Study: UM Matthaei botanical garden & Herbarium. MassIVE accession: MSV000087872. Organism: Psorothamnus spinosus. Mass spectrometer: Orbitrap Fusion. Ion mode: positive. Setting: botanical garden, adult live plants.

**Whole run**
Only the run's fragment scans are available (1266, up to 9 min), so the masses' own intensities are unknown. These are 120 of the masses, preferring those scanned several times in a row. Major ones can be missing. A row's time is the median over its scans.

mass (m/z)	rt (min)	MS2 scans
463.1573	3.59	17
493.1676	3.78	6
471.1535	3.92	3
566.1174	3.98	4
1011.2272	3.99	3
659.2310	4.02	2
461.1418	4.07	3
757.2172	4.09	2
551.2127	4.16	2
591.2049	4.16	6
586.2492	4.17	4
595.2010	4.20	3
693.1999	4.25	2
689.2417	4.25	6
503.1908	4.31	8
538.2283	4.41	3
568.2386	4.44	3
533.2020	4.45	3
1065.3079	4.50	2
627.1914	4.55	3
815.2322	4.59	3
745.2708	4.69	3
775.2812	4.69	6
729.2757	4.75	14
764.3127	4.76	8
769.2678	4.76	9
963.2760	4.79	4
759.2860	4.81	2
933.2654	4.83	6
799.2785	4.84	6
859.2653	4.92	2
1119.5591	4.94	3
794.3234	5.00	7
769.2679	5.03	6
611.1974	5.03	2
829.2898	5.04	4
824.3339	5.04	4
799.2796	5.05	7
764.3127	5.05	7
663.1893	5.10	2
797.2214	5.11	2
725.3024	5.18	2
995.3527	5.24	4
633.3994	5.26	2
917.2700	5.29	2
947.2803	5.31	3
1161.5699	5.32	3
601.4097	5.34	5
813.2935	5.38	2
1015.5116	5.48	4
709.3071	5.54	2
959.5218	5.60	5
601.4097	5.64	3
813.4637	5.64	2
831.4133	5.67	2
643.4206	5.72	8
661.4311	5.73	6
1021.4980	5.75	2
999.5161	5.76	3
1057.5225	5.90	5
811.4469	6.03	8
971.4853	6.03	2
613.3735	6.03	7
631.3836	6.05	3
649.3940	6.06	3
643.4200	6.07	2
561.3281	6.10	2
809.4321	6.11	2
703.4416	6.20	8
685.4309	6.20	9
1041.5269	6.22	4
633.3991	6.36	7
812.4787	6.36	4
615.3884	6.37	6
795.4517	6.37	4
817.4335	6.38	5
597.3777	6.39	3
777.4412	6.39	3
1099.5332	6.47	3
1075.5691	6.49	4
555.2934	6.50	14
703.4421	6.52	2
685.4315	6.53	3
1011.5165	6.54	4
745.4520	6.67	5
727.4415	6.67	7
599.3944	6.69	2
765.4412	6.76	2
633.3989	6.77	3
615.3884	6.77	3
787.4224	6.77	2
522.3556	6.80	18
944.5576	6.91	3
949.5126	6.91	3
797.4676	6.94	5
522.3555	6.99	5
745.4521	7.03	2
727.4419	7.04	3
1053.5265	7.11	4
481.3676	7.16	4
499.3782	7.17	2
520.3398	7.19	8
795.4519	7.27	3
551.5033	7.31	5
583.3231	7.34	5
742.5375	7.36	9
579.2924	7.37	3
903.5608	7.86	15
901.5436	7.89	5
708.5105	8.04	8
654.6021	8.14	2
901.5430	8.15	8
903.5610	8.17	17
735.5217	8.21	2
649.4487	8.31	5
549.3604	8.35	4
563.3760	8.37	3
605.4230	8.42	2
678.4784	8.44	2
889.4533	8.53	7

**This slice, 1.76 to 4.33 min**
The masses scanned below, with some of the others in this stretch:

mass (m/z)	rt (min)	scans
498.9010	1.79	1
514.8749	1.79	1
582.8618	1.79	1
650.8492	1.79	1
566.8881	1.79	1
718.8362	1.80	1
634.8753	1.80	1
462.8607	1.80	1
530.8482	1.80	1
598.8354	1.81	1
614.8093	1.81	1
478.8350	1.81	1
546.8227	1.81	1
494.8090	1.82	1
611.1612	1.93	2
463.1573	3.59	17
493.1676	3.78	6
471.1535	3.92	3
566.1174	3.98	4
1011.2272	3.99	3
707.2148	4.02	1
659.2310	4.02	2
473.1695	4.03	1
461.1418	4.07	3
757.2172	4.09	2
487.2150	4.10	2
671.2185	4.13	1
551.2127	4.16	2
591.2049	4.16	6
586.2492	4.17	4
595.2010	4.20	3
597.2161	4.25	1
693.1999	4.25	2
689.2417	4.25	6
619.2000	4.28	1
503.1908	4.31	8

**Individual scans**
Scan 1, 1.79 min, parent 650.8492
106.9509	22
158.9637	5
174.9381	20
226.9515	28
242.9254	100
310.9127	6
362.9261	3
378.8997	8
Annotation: Likely inorganic or metal-containing ion. (p = 0.80)

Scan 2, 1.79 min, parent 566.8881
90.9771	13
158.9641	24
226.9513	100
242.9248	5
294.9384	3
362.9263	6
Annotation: Likely salt cluster ion. (p = 0.80)

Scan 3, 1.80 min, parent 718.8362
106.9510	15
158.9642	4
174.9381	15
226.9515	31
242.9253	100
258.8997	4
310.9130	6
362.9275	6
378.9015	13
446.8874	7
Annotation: Likely salt cluster ion: C10H10O20Na10K+. (p = 0.83)

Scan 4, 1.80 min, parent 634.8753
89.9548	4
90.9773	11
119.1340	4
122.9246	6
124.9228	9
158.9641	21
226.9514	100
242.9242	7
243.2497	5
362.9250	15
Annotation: Likely salt cluster ion. (p = 0.80)

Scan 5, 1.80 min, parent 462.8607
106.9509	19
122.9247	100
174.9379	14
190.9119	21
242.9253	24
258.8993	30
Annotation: Likely inorganic or metal-containing ion. (p = 0.80)

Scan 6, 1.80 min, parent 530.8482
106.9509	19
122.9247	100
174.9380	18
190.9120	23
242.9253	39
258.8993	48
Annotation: Likely inorganic or metal-containing ion. (p = 0.80)

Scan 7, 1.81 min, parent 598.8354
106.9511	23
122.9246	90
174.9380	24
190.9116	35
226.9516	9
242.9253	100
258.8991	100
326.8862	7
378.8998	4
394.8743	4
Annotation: Likely inorganic or metal-containing ion. (p = 0.80)

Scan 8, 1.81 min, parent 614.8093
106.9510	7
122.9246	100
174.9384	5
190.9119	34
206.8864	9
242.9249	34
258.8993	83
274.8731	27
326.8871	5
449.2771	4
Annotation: Likely inorganic or metal-containing ion. (p = 0.80)

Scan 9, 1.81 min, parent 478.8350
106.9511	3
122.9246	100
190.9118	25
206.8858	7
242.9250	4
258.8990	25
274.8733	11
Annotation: Likely inorganic or metal-containing ion. (p = 0.80)

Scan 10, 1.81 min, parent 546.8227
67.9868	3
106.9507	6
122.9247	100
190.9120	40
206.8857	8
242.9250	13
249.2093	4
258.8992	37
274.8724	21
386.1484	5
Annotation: Likely inorganic or metal-containing ion. (p = 0.80)

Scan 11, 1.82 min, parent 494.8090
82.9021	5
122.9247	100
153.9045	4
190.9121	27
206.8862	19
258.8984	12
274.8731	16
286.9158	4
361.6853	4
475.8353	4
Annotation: Likely inorganic or metal-containing ion. (p = 0.80)

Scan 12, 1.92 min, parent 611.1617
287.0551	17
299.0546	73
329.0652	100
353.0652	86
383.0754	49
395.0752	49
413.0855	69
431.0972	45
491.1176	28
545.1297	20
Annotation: The ion is C27H31O16+. (p = 1.00). Likely class: Flavonoids.
Peak assignments:
  287.0551 C15H11O6+
  299.0546 C16H11O6+
  329.0652 C17H13O7+
  353.0652 C19H13O7+
  383.0754 C20H15O8+
  413.0855 C21H17O9+
  431.0972 C21H19O10+
  491.1176 C23H23O12+
  545.1297 C26H25O13+

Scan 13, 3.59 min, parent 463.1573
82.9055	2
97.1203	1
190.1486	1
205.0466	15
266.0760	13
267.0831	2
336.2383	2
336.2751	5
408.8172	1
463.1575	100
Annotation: Tentatively COc1cc(C(O)C(CO)Oc2c(OC)cc(C(O)C(O)CO)cc2OC)ccc1O (C21H28O10, [M+Na]+). A better scan would help confirm this. (p = 0.58).
Peak assignments:
  205.0466 C9H10NaO4+
  266.0760 C11H15NaO6+•
  267.0831 C11H16NaO6+
  463.1575 C21H28NaO10+ precursor
Candidates for C21H28O10 [M+Na]+, with the chance of each:
  COc1cc(C(O)C(CO)Oc2c(OC)cc(C(O)C(O)CO)cc2OC)ccc1O, p=0.58
  something else, p=0.42

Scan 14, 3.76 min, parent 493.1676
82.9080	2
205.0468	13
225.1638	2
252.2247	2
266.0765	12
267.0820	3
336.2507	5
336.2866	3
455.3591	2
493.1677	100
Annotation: Likely formula C22H30O11 ([M+Na]+, ion C22H30NaO11+). A better scan would help confirm this. (p = 0.91).
Peak assignments:
  205.0468 C9H10NaO4+
  225.1638 C17H21+
  266.0765 C11H15NaO6+•
  493.1677 C22H30NaO11+ precursor
Candidates for C22H30O11 [M+Na]+, with the chance of each:
  COc1cc(C(O)C(CO)Oc2c(OC)cc(C(O)C(O)CO)cc2OC)cc(OC)c1O (in silico), p=0.16
  something else, p=0.84

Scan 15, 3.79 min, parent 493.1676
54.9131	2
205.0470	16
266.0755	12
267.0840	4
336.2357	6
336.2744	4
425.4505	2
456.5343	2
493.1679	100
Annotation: Likely formula C22H30O11 ([M+Na]+, ion C22H30NaO11+). (p = 0.94).
Peak assignments:
  205.0470 C9H10NaO4+
  266.0755 C11H15NaO6+•
  267.0840 C11H16NaO6+
  493.1679 C22H30NaO11+ precursor
Candidates for C22H30O11 [M+Na]+, with the chance of each:
  COc1cc(C(O)C(CO)Oc2c(OC)cc(C(O)C(O)CO)cc2OC)cc(OC)c1O (in silico), p=0.18
  something else, p=0.82

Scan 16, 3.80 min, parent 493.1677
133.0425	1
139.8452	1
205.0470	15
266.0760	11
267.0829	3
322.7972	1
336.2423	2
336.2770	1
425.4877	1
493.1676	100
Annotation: Likely formula C22H30O11 ([M+Na]+, ion C22H30NaO11+). (p = 0.94).
Peak assignments:
  205.0470 C9H10NaO4+
  266.0760 C11H15NaO6+•
  267.0829 C11H16NaO6+
  493.1676 C22H30NaO11+ precursor
Candidates for C22H30O11 [M+Na]+, with the chance of each:
  COc1cc(C(O)C(CO)Oc2c(OC)cc(C(O)C(O)CO)cc2OC)cc(OC)c1O (in silico), p=0.18
  something else, p=0.82

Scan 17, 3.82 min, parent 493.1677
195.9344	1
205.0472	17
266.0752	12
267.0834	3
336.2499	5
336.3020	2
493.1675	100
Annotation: Likely formula C22H30O11 ([M+Na]+, ion C22H30NaO11+). (p = 0.96).
Peak assignments:
  205.0472 C9H10NaO4+
  266.0752 C11H15NaO6+•
  267.0834 C11H16NaO6+
  493.1675 C22H30NaO11+ precursor
Candidates for C22H30O11 [M+Na]+, with the chance of each:
  COc1cc(C(O)C(CO)Oc2c(OC)cc(C(O)C(O)CO)cc2OC)cc(OC)c1O (in silico), p=0.18
  something else, p=0.82

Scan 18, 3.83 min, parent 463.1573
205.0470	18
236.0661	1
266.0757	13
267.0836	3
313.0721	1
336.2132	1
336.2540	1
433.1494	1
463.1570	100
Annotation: Tentatively COc1cc(C(O)C(CO)Oc2c(OC)cc(C(O)C(O)CO)cc2OC)ccc1O (C21H28O10, [M+Na]+). (p = 0.60).
Peak assignments:
  205.0470 C9H10NaO4+
  266.0757 C11H15NaO6+•
  267.0836 C11H16NaO6+
  463.1570 C21H28NaO10+ precursor
Candidates for C21H28O10 [M+Na]+, with the chance of each:
  COc1cc(C(O)C(CO)Oc2c(OC)cc(C(O)C(O)CO)cc2OC)ccc1O, p=0.60
  something else, p=0.40

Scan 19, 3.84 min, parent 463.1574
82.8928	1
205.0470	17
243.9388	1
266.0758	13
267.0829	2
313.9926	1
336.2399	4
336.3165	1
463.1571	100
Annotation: Tentatively COc1cc(C(O)C(CO)Oc2c(OC)cc(C(O)C(O)CO)cc2OC)ccc1O (C21H28O10, [M+Na]+). (p = 0.59).
Peak assignments:
  205.0470 C9H10NaO4+
  266.0758 C11H15NaO6+•
  267.0829 C11H16NaO6+
  463.1571 C21H28NaO10+ precursor
Candidates for C21H28O10 [M+Na]+, with the chance of each:
  COc1cc(C(O)C(CO)Oc2c(OC)cc(C(O)C(O)CO)cc2OC)ccc1O, p=0.59
  something else, p=0.41

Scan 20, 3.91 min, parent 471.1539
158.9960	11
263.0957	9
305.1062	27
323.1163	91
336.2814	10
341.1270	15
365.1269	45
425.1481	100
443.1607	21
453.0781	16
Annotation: Precursor loses CO to 443.1607, CH2O2 to 425.1481. Formula candidates: C18H31O12S+ 0.28; C19H27N4O8S+ 0.10. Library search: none.

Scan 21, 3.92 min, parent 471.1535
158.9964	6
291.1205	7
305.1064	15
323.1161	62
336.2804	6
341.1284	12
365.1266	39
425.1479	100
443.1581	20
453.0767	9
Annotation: Precursor loses CO to 443.1581, CH2O2 to 425.1479. Formula candidates: C18H33O10P2+ 0.20; C23H29NaO7P+ 0.16. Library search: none.

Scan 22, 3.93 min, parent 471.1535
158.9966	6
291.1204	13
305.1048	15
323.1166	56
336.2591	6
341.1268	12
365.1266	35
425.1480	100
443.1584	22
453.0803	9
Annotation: Precursor loses CO to 443.1584, CH2O2 to 425.1480. No confident formula. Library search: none.

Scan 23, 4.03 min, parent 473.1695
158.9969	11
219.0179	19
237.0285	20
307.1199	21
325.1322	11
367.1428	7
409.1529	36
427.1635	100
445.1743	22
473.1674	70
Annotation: Precursor loses CO to 445.1743, CH2O2 to 427.1635, CH2O2 + H2O to 409.1529. Formula candidates: C19H29N4O8S+ 0.11. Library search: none.

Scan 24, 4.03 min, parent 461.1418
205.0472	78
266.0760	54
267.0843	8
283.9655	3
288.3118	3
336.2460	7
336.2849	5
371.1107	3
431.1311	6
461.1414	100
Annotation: Likely formula C21H26O10 ([M+Na]+, ion C21H26NaO10+). (p = 0.87).
Peak assignments:
  205.0472 C9H10NaO4+
  266.0760 C11H15NaO6+•
  267.0843 C11H16NaO6+
  371.1107 C18H20NaO7+
  431.1311 C20H24NaO9+
  461.1414 C21H26NaO10+ precursor
Candidates for C21H26O10 [M+Na]+, with the chance of each:
  COc1cc(C(=O)C(CO)Oc2c(OC)cc(C(O)C(O)CO)cc2OC)ccc1O (in silico), p=0.23
  something else, p=0.77

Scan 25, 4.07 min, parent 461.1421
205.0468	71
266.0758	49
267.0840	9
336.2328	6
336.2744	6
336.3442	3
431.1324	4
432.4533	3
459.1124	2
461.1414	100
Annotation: Likely formula C21H26O10 ([M+Na]+, ion C21H26NaO10+). (p = 0.87).
Peak assignments:
  205.0468 C9H10NaO4+
  266.0758 C11H15NaO6+•
  267.0840 C11H16NaO6+
  431.1324 C20H24NaO9+
  461.1414 C21H26NaO10+ precursor
Candidates for C21H26O10 [M+Na]+, with the chance of each:
  COc1cc(C(=O)C(CO)Oc2c(OC)cc(C(O)C(O)CO)cc2OC)ccc1O (in silico), p=0.23
  something else, p=0.77

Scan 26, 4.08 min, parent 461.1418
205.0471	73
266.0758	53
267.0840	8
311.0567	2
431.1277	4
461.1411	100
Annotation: Likely formula C21H26O10 ([M+Na]+, ion C21H26NaO10+). (p = 0.88).
Peak assignments:
  205.0471 C9H10NaO4+
  266.0758 C11H15NaO6+•
  267.0840 C11H16NaO6+
  461.1411 C21H26NaO10+ precursor
Candidates for C21H26O10 [M+Na]+, with the chance of each:
  COc1cc(C(=O)C(CO)Oc2c(OC)cc(C(O)C(O)CO)cc2OC)ccc1O (in silico), p=0.23
  something else, p=0.77

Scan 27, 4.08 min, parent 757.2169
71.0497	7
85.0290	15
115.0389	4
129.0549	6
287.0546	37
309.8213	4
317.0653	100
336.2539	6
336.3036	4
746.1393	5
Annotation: The ion is C33H41O20+. (p = 1.00).
Peak assignments:
  71.0497 C4H7O+
  85.0290 C4H5O2+
  129.0549 C6H9O3+
  287.0546 C15H11O6+
  317.0653 C16H13O7+

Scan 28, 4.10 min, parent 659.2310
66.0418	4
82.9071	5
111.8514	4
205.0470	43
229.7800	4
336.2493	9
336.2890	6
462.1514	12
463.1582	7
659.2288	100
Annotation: Best ion formula, uncertain: C31H40NaO14+. (p = 0.51).
Peak assignments:
  205.0470 C9H10NaO4+
  659.2288 C31H40NaO14+ precursor

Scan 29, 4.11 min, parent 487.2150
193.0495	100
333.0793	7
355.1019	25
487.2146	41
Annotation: Likely formula C21H36O11 ([M+Na]+, ion C21H36NaO11+). Another ion of the same compound would help confirm this. (p = 0.87).
Peak assignments:
  193.0495 C10H9O4+
  333.0793 C11H18NaO10+
  355.1019 C14H20NaO9+
  487.2146 C21H36NaO11+ precursor

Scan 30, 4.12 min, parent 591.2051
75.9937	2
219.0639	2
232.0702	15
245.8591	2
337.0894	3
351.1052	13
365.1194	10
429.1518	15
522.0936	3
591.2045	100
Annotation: [M+Na]+ of C27H36O13; a weak lead is Citrusin B, COc1cc(C(O)C(CO)Oc2c(OC)cc(C=CCO)cc2OC)ccc1OC1OC(CO)C(O)C(O)C1O or something close to it. (p = 0.57). Likely class: Lignan glycosides.
Peak assignments:
  219.0639 C10H12NaO4+
  232.0702 C11H13NaO4+•
  337.0894 C14H18NaO8+
  351.1052 C15H20NaO8+
  365.1194 C16H22NaO8+
  429.1518 C21H26NaO8+
  591.2045 C27H36NaO13+ precursor

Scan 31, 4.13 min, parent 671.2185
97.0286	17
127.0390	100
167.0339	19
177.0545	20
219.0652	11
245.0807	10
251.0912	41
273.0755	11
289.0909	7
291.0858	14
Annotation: Level 4: C30H38O17 | [M+H]+.
Peak assignments:
  97.0286 C5H5O2+
  127.0390 C6H7O3+
  167.0339 C8H7O4+
  177.0545 C10H9O3+
  219.0652 C12H11O4+
  245.0807 C14H13O4+
  251.0912 C13H15O5+
  273.0755 C15H13O5+
  289.0909 C12H17O8+
  291.0858 C15H15O6+

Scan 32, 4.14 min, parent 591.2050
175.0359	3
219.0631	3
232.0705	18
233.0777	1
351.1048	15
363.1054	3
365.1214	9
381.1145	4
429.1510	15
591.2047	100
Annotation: [M+Na]+ of C27H36O13; a weak lead is Citrusin B, COc1cc(C(O)C(CO)Oc2c(OC)cc(C=CCO)cc2OC)ccc1OC1OC(CO)C(O)C(O)C1O or something close to it. (p = 0.61).
Peak assignments:
  175.0359 C8H8NaO3+
  219.0631 C10H12NaO4+
  232.0705 C11H13NaO4+•
  233.0777 C11H14NaO4+
  351.1048 C15H20NaO8+
  363.1054 C16H20NaO8+
  365.1214 C16H22NaO8+
  381.1145 C16H22NaO9+
  429.1510 C21H26NaO8+
  591.2047 C27H36NaO13+ precursor

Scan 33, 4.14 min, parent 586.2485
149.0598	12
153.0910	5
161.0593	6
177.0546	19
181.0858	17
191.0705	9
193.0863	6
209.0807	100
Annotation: Appears at about the same time as scan 30, and together they fit one molecule, C27H36O13, as [M+Na]+ there and [M+NH4]+ here. [M+NH4]+ of C27H36O13; a weak lead is Citrusin B, COc1cc(C(O)C(CO)Oc2c(OC)cc(C=CCO)cc2OC)ccc1OC1OC(CO)C(O)C(O)C1O or something close to it. (p = 0.52).
Peak assignments:
  149.0598 C9H9O2+
  153.0910 C9H13O2+
  161.0593 C10H9O2+
  177.0546 C10H9O3+
  181.0858 C10H13O3+
  191.0705 C11H11O3+
  193.0863 C11H13O3+
  209.0807 C11H13O4+
Candidates for C27H36O13 [M+NH4]+, with the chance of each:
  Citrusin B, COc1cc(C(O)C(CO)Oc2c(OC)cc(C=CCO)cc2OC)ccc1OC1OC(CO)C(O)C(O)C1O, p=0.30
  Guaiacylglycerol beta-sinapyl ether 7-O-glucoside, COc1cc(C(OC2OC(CO)C(O)C(O)C2O)C(CO)Oc2c(OC)cc(C=CCO)cc2OC)ccc1O, p=0.11
  COc1cc(C(O)C(CO)Oc2c(OC)cc(C=CCOC3OC(CO)C(O)C(O)C3O)cc2OC)ccc1O, p=0.03
  something else, p=0.56

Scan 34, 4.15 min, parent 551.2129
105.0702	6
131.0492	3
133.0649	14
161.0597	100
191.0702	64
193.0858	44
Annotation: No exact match. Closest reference: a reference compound, COc1ccc(C(OC2OC(CO)C(O)C(O)C2O)C(CO)Oc2ccc(C=CCO)cc2OC)cc1O ([M+H-H2O]+ 521.2017), shifted by +30.0106 (+CH2O). That gives C27H35O12+. Treat the relationship as a lead only.
Peak assignments:
  105.0702 C8H9+
  131.0492 C9H7O+
  133.0649 C9H9O+
  161.0597 C10H9O2+
  191.0702 C11H11O3+
  193.0858 C11H13O3+

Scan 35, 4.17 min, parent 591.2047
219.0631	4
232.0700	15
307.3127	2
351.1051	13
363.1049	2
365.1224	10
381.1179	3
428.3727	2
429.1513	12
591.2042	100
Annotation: [M+Na]+ of C27H36O13; a weak lead is Citrusin B, COc1cc(C(O)C(CO)Oc2c(OC)cc(C=CCO)cc2OC)ccc1OC1OC(CO)C(O)C(O)C1O or something close to it. (p = 0.59). Likely class: Lignan glycosides.
Peak assignments:
  219.0631 C10H12NaO4+
  232.0700 C11H13NaO4+•
  351.1051 C15H20NaO8+
  363.1049 C16H20NaO8+
  429.1513 C21H26NaO8+
  591.2042 C27H36NaO13+ precursor

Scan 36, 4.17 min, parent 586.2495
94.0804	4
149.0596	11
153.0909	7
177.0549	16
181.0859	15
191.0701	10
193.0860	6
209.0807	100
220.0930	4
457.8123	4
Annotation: Comes out with scan 30, and the two masses fit one molecule, C27H36O13, as [M+Na]+ there and [M+NH4]+ here. [M+NH4]+ of C27H36O13; a weak lead is Citrusin B, COc1cc(C(O)C(CO)Oc2c(OC)cc(C=CCO)cc2OC)ccc1OC1OC(CO)C(O)C(O)C1O or something close to it. (p = 0.52).
Peak assignments:
  149.0596 C9H9O2+
  153.0909 C9H13O2+
  177.0549 C10H9O3+
  181.0859 C10H13O3+
  191.0701 C11H11O3+
  193.0860 C11H13O3+
  209.0807 C11H13O4+
Candidates for C27H36O13 [M+NH4]+, with the chance of each:
  Citrusin B, COc1cc(C(O)C(CO)Oc2c(OC)cc(C=CCO)cc2OC)ccc1OC1OC(CO)C(O)C(O)C1O, p=0.30
  Guaiacylglycerol beta-sinapyl ether 7-O-glucoside, COc1cc(C(OC2OC(CO)C(O)C(O)C2O)C(CO)Oc2c(OC)cc(C=CCO)cc2OC)ccc1O, p=0.11
  COc1cc(C(O)C(CO)Oc2c(OC)cc(C=CCOC3OC(CO)C(O)C(O)C3O)cc2OC)ccc1O, p=0.03
  something else, p=0.56

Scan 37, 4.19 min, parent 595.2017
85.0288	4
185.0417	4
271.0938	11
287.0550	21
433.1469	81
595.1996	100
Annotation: Likely formula C26H36O14 ([M+Na]+, ion C26H36NaO14+). (p = 0.98).
Peak assignments:
  85.0288 C4H5O2+
  185.0417 C6H10NaO5+
  271.0938 C14H16NaO4+
  287.0550 C15H11O6+
  433.1469 C20H26NaO9+
  595.1996 C26H36NaO14+ precursor

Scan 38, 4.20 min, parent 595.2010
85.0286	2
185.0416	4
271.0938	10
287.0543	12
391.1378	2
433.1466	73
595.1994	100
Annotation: Likely formula C26H36O14 ([M+Na]+, ion C26H36NaO14+). (p = 0.98).
Peak assignments:
  185.0416 C6H10NaO5+
  271.0938 C14H16NaO4+
  433.1466 C20H26NaO9+
  595.1994 C26H36NaO14+ precursor

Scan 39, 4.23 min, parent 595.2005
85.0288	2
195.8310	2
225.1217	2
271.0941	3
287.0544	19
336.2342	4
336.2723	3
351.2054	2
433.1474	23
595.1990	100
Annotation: Likely formula C26H36O14 ([M+Na]+, ion C26H36NaO14+). (p = 0.93).
Peak assignments:
  85.0288 C4H5O2+
  271.0941 C14H16NaO4+
  433.1474 C20H26NaO9+
  595.1990 C26H36NaO14+ precursor

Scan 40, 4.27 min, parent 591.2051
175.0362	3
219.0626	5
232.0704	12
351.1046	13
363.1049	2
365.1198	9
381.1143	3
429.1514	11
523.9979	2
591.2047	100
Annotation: [M+Na]+ of C27H36O13; a weak lead is Citrusin B, COc1cc(C(O)C(CO)Oc2c(OC)cc(C=CCO)cc2OC)ccc1OC1OC(CO)C(O)C(O)C1O or something close to it. (p = 0.60).
Peak assignments:
  175.0362 C8H8NaO3+
  219.0626 C10H12NaO4+
  232.0704 C11H13NaO4+•
  351.1046 C15H20NaO8+
  363.1049 C16H20NaO8+
  365.1198 C16H22NaO8+
  381.1143 C16H22NaO9+
  429.1514 C21H26NaO8+
  591.2047 C27H36NaO13+ precursor

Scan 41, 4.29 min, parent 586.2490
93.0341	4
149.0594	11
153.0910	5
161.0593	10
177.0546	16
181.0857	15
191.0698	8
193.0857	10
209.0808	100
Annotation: Comes out with scan 30, and together they fit one molecule, C27H36O13, as [M+Na]+ there and [M+NH4]+ here. [M+NH4]+ of C27H36O13; a weak lead is Citrusin B, COc1cc(C(O)C(CO)Oc2c(OC)cc(C=CCO)cc2OC)ccc1OC1OC(CO)C(O)C(O)C1O or something close to it. (p = 0.52).
Peak assignments:
  149.0594 C9H9O2+
  153.0910 C9H13O2+
  161.0593 C10H9O2+
  177.0546 C10H9O3+
  181.0857 C10H13O3+
  191.0698 C11H11O3+
  193.0857 C11H13O3+
  209.0808 C11H13O4+
Candidates for C27H36O13 [M+NH4]+, with the chance of each:
  Citrusin B, COc1cc(C(O)C(CO)Oc2c(OC)cc(C=CCO)cc2OC)ccc1OC1OC(CO)C(O)C(O)C1O, p=0.30
  Guaiacylglycerol beta-sinapyl ether 7-O-glucoside, COc1cc(C(OC2OC(CO)C(O)C(O)C2O)C(CO)Oc2c(OC)cc(C=CCO)cc2OC)ccc1O, p=0.11
  COc1cc(C(O)C(CO)Oc2c(OC)cc(C=CCOC3OC(CO)C(O)C(O)C3O)cc2OC)ccc1O, p=0.03
  something else, p=0.56

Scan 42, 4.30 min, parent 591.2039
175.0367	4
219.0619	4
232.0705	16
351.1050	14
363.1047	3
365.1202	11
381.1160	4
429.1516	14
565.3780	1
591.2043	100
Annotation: [M+Na]+ of C27H36O13; a weak lead is Citrusin B, COc1cc(C(O)C(CO)Oc2c(OC)cc(C=CCO)cc2OC)ccc1OC1OC(CO)C(O)C(O)C1O or something close to it. (p = 0.61). Likely class: Lignan glycosides.
Peak assignments:
  175.0367 C8H8NaO3+
  219.0619 C10H12NaO4+
  232.0705 C11H13NaO4+•
  351.1050 C15H20NaO8+
  363.1047 C16H20NaO8+
  365.1202 C16H22NaO8+
  381.1160 C16H22NaO9+
  429.1516 C21H26NaO8+
  591.2043 C27H36NaO13+ precursor

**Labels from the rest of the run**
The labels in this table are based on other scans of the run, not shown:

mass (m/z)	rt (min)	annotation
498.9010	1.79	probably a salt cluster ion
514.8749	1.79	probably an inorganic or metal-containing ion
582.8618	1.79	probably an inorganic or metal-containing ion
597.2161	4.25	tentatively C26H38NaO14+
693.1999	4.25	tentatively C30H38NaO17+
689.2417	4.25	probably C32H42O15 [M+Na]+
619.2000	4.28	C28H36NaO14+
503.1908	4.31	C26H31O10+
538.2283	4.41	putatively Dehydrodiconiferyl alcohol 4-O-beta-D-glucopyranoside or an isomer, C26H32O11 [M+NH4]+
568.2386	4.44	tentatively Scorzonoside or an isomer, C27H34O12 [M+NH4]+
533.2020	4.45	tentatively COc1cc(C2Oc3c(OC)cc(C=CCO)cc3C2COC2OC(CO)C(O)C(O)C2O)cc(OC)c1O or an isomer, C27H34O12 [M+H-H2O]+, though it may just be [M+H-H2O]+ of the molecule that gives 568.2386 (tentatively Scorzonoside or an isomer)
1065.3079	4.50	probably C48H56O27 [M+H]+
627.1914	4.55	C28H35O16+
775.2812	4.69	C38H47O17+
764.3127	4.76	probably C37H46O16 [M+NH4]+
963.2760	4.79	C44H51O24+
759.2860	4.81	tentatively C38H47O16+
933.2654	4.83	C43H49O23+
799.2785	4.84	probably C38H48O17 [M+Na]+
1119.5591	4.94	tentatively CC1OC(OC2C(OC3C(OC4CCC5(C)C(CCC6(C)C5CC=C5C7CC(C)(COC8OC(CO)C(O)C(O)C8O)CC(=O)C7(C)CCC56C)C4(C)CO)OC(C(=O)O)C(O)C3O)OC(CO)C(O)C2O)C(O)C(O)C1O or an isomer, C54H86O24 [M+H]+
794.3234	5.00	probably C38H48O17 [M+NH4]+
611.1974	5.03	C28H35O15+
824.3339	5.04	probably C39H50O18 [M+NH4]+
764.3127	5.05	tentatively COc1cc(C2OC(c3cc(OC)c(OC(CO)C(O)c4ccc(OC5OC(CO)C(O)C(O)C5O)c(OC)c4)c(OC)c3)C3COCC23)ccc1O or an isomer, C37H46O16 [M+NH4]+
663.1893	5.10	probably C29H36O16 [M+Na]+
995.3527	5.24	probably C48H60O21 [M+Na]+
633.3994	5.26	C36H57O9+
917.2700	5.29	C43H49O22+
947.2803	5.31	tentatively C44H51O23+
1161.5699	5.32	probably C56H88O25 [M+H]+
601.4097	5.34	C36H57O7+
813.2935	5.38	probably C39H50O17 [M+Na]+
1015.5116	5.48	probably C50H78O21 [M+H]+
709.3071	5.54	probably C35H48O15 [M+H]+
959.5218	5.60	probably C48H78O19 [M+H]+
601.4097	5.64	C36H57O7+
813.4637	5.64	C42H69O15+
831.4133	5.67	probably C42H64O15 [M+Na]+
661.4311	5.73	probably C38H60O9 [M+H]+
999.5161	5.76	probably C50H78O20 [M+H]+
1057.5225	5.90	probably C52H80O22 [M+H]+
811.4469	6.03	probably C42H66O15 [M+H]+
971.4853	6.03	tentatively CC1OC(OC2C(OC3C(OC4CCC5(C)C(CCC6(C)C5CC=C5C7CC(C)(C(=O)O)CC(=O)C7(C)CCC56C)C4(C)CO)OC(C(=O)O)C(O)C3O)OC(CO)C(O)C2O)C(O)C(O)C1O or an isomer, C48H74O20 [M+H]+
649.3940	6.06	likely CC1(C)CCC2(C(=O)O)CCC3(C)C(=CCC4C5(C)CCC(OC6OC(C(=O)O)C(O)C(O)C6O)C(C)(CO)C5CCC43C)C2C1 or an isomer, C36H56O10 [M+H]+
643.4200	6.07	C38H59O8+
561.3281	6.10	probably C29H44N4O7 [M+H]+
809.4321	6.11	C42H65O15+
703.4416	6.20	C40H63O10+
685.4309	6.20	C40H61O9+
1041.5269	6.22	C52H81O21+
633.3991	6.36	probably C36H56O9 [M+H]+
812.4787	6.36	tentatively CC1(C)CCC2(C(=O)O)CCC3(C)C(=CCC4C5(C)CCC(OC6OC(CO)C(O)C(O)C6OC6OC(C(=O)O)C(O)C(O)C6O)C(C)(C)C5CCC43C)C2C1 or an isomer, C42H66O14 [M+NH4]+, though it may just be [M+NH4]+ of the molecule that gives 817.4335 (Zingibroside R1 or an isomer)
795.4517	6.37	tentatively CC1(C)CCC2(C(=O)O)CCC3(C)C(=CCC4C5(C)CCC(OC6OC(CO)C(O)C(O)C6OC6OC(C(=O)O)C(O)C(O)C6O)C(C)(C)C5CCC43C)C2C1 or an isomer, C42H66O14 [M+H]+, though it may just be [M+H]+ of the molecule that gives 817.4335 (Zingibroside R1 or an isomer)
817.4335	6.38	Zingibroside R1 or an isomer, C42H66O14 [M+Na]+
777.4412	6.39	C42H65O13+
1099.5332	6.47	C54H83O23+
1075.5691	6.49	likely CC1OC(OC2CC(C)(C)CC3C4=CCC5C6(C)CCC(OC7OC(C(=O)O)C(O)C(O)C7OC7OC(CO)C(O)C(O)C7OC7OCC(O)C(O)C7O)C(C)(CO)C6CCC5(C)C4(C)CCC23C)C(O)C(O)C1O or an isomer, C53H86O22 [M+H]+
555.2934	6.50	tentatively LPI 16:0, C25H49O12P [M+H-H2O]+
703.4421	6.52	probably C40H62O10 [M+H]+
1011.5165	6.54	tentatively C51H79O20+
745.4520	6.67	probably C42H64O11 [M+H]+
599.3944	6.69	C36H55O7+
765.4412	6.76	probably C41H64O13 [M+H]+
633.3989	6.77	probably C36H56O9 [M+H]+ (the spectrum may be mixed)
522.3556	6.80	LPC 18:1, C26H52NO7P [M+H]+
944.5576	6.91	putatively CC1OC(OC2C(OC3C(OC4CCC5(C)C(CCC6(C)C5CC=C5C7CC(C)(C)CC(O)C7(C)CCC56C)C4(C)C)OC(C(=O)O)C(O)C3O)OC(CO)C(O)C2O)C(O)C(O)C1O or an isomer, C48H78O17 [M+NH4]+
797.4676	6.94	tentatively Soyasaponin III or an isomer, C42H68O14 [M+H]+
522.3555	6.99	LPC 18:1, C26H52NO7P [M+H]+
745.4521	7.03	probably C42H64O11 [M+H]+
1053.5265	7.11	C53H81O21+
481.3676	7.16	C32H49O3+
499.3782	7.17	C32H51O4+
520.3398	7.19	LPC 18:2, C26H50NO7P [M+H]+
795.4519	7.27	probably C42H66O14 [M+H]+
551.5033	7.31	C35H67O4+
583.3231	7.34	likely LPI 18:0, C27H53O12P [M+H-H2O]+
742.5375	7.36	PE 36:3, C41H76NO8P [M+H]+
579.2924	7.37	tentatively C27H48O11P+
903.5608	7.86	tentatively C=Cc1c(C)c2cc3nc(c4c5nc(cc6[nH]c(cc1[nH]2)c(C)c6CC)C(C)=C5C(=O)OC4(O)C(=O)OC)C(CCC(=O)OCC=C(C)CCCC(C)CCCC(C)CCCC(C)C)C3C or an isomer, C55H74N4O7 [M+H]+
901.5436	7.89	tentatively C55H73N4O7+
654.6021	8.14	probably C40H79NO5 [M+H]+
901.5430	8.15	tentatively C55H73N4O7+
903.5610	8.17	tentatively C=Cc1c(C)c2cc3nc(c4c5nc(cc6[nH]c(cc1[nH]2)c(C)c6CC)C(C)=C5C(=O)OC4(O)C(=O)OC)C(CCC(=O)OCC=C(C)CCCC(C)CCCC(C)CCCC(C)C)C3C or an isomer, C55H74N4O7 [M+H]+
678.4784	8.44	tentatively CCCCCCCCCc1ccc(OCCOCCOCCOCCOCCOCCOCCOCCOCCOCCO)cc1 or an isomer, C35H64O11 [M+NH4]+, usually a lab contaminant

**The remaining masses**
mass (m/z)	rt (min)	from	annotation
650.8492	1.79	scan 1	probably an inorganic or metal-containing ion
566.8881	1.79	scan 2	probably a salt cluster ion
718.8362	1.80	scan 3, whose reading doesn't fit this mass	unassigned
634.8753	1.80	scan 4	probably a salt cluster ion
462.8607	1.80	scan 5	probably an inorganic or metal-containing ion
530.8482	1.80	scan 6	probably an inorganic or metal-containing ion
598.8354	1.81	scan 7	probably an inorganic or metal-containing ion
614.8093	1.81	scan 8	probably an inorganic or metal-containing ion
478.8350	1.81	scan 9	probably an inorganic or metal-containing ion
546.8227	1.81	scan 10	probably an inorganic or metal-containing ion
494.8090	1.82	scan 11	probably an inorganic or metal-containing ion
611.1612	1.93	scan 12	C27H31O16+
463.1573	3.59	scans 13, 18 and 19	tentatively COc1cc(C(O)C(CO)Oc2c(OC)cc(C(O)C(O)CO)cc2OC)ccc1O, C21H28O10 [M+Na]+
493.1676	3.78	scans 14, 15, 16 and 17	probably C22H30O11 [M+Na]+
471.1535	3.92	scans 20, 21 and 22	unassigned
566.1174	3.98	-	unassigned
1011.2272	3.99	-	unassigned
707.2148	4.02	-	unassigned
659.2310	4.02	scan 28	tentatively C31H40NaO14+
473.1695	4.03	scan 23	unassigned
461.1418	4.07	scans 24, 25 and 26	probably C21H26O10 [M+Na]+
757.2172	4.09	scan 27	C33H41O20+
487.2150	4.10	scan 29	probably C21H36O11 [M+Na]+
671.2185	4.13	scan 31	probably C30H38O17 [M+H]+
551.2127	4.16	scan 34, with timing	probably [M+H-H2O]+ of the molecule that gives 586.2492 (tentatively Citrusin B or an isomer)
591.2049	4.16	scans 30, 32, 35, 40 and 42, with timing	probably [M+Na]+ of the molecule that gives 586.2492 (tentatively Citrusin B or an isomer)
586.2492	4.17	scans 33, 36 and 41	tentatively Citrusin B or an isomer, C27H36O13 [M+NH4]+
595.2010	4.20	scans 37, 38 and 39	probably C26H36O14 [M+Na]+
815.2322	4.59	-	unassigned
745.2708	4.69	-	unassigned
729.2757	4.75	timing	probably [M+H-H2O]+ of the molecule that gives 764.3127 (C37H46O16)
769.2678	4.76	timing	probably [M+Na]+ of the molecule that gives 764.3127 (C37H46O16)
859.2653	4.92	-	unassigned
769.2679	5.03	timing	probably [M+Na]+ of the molecule that gives 764.3127 (C37H46O16)
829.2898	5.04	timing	probably [M+Na]+ of the molecule that gives 824.3339 (C39H50O18)
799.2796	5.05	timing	probably [M+Na]+ of the molecule that gives 794.3234 (C38H48O17)
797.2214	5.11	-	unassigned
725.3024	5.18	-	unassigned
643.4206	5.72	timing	probably [M+H-H2O]+ of the molecule that gives 661.4311 (C38H60O9)
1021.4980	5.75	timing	probably [M+Na]+ of the molecule that gives 999.5161 (C50H78O20)
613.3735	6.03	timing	probably [M+H-2H2O]+ of the molecule that gives 649.3940 (C36H56O10)
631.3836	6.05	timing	probably [M+H-H2O]+ of the molecule that gives 649.3940 (C36H56O10)
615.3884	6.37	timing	probably [M+H-H2O]+ of the molecule that gives 633.3991 (C36H56O9)
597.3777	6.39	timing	probably [M+H-2H2O]+ of the molecule that gives 633.3991 (C36H56O9)
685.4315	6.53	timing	probably [M+H-H2O]+ of the molecule that gives 703.4421 (C40H62O10)
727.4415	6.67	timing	probably [M+H-H2O]+ of the molecule that gives 745.4520 (C42H64O11)
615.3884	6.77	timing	probably [M+H-H2O]+ of the molecule that gives 633.3989 (C36H56O9)
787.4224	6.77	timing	probably [M+Na]+ of the molecule that gives 765.4412 (C41H64O13)
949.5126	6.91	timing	probably [M+Na]+ of the molecule that gives 944.5576 (C48H78O17)
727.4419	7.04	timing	probably [M+H-H2O]+ of the molecule that gives 745.4521 (C42H64O11)
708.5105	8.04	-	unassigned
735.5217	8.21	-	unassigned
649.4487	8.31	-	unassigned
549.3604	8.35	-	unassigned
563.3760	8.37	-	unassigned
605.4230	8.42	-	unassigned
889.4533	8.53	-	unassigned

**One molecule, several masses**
- At 4.17 min, 3 masses probably come from one molecule, tentatively Citrusin B or an isomer (C27H36O13): 586.2492 [M+NH4]+, 591.2049 [M+Na]+ and 551.2127 [M+H-H2O]+.
- At 4.76 min, 3 masses probably come from one molecule, C37H46O16: 764.3127 [M+NH4]+, 769.2678 [M+Na]+ and 729.2757 [M+H-H2O]+.
- At 5.00 min, 2 masses probably come from one molecule, C38H48O17: 794.3234 [M+NH4]+ and 799.2796 [M+Na]+.
- At 5.04 min, 2 masses probably come from one molecule, C39H50O18: 824.3339 [M+NH4]+ and 829.2898 [M+Na]+.
- At 5.05 min, 2 masses probably come from one molecule, tentatively COc1cc(C2OC(c3cc(OC)c(OC(CO)C(O)c4ccc(OC5OC(CO)C(O)C(O)C5O)c(OC)c4)c(OC)c3)C3COCC23)ccc1O or an isomer (C37H46O16): 764.3127 [M+NH4]+ and 769.2679 [M+Na]+.
- At 5.73 min, 2 masses probably come from one molecule, C38H60O9: 661.4311 [M+H]+ and 643.4206 [M+H-H2O]+.
- At 5.76 min, 2 masses probably come from one molecule, C50H78O20: 999.5161 [M+H]+ and 1021.4980 [M+Na]+.
- At 6.06 min, 3 masses probably come from one molecule, likely CC1(C)CCC2(C(=O)O)CCC3(C)C(=CCC4C5(C)CCC(OC6OC(C(=O)O)C(O)C(O)C6O)C(C)(CO)C5CCC43C)C2C1 or an isomer (C36H56O10): 649.3940 [M+H]+, 631.3836 [M+H-H2O]+ and 613.3735 [M+H-2H2O]+.
- At 6.36 min, 3 masses probably come from one molecule, C36H56O9: 633.3991 [M+H]+, 615.3884 [M+H-H2O]+ and 597.3777 [M+H-2H2O]+.
- At 6.52 min, 2 masses probably come from one molecule, C40H62O10: 703.4421 [M+H]+ and 685.4315 [M+H-H2O]+.
- At 6.67 min, 2 masses probably come from one molecule, C42H64O11: 745.4520 [M+H]+ and 727.4415 [M+H-H2O]+.
- At 6.76 min, 2 masses probably come from one molecule, C41H64O13: 765.4412 [M+H]+ and 787.4224 [M+Na]+.
- At 6.77 min, 2 masses probably come from one molecule, C36H56O9: 633.3989 [M+H]+ and 615.3884 [M+H-H2O]+.
- At 6.91 min, 2 masses probably come from one molecule, putatively CC1OC(OC2C(OC3C(OC4CCC5(C)C(CCC6(C)C5CC=C5C7CC(C)(C)CC(O)C7(C)CCC56C)C4(C)C)OC(C(=O)O)C(O)C3O)OC(CO)C(O)C2O)C(O)C(O)C1O or an isomer (C48H78O17): 944.5576 [M+NH4]+ and 949.5126 [M+Na]+.
- At 7.03 min, 2 masses probably come from one molecule, C42H64O11: 745.4521 [M+H]+ and 727.4419 [M+H-H2O]+.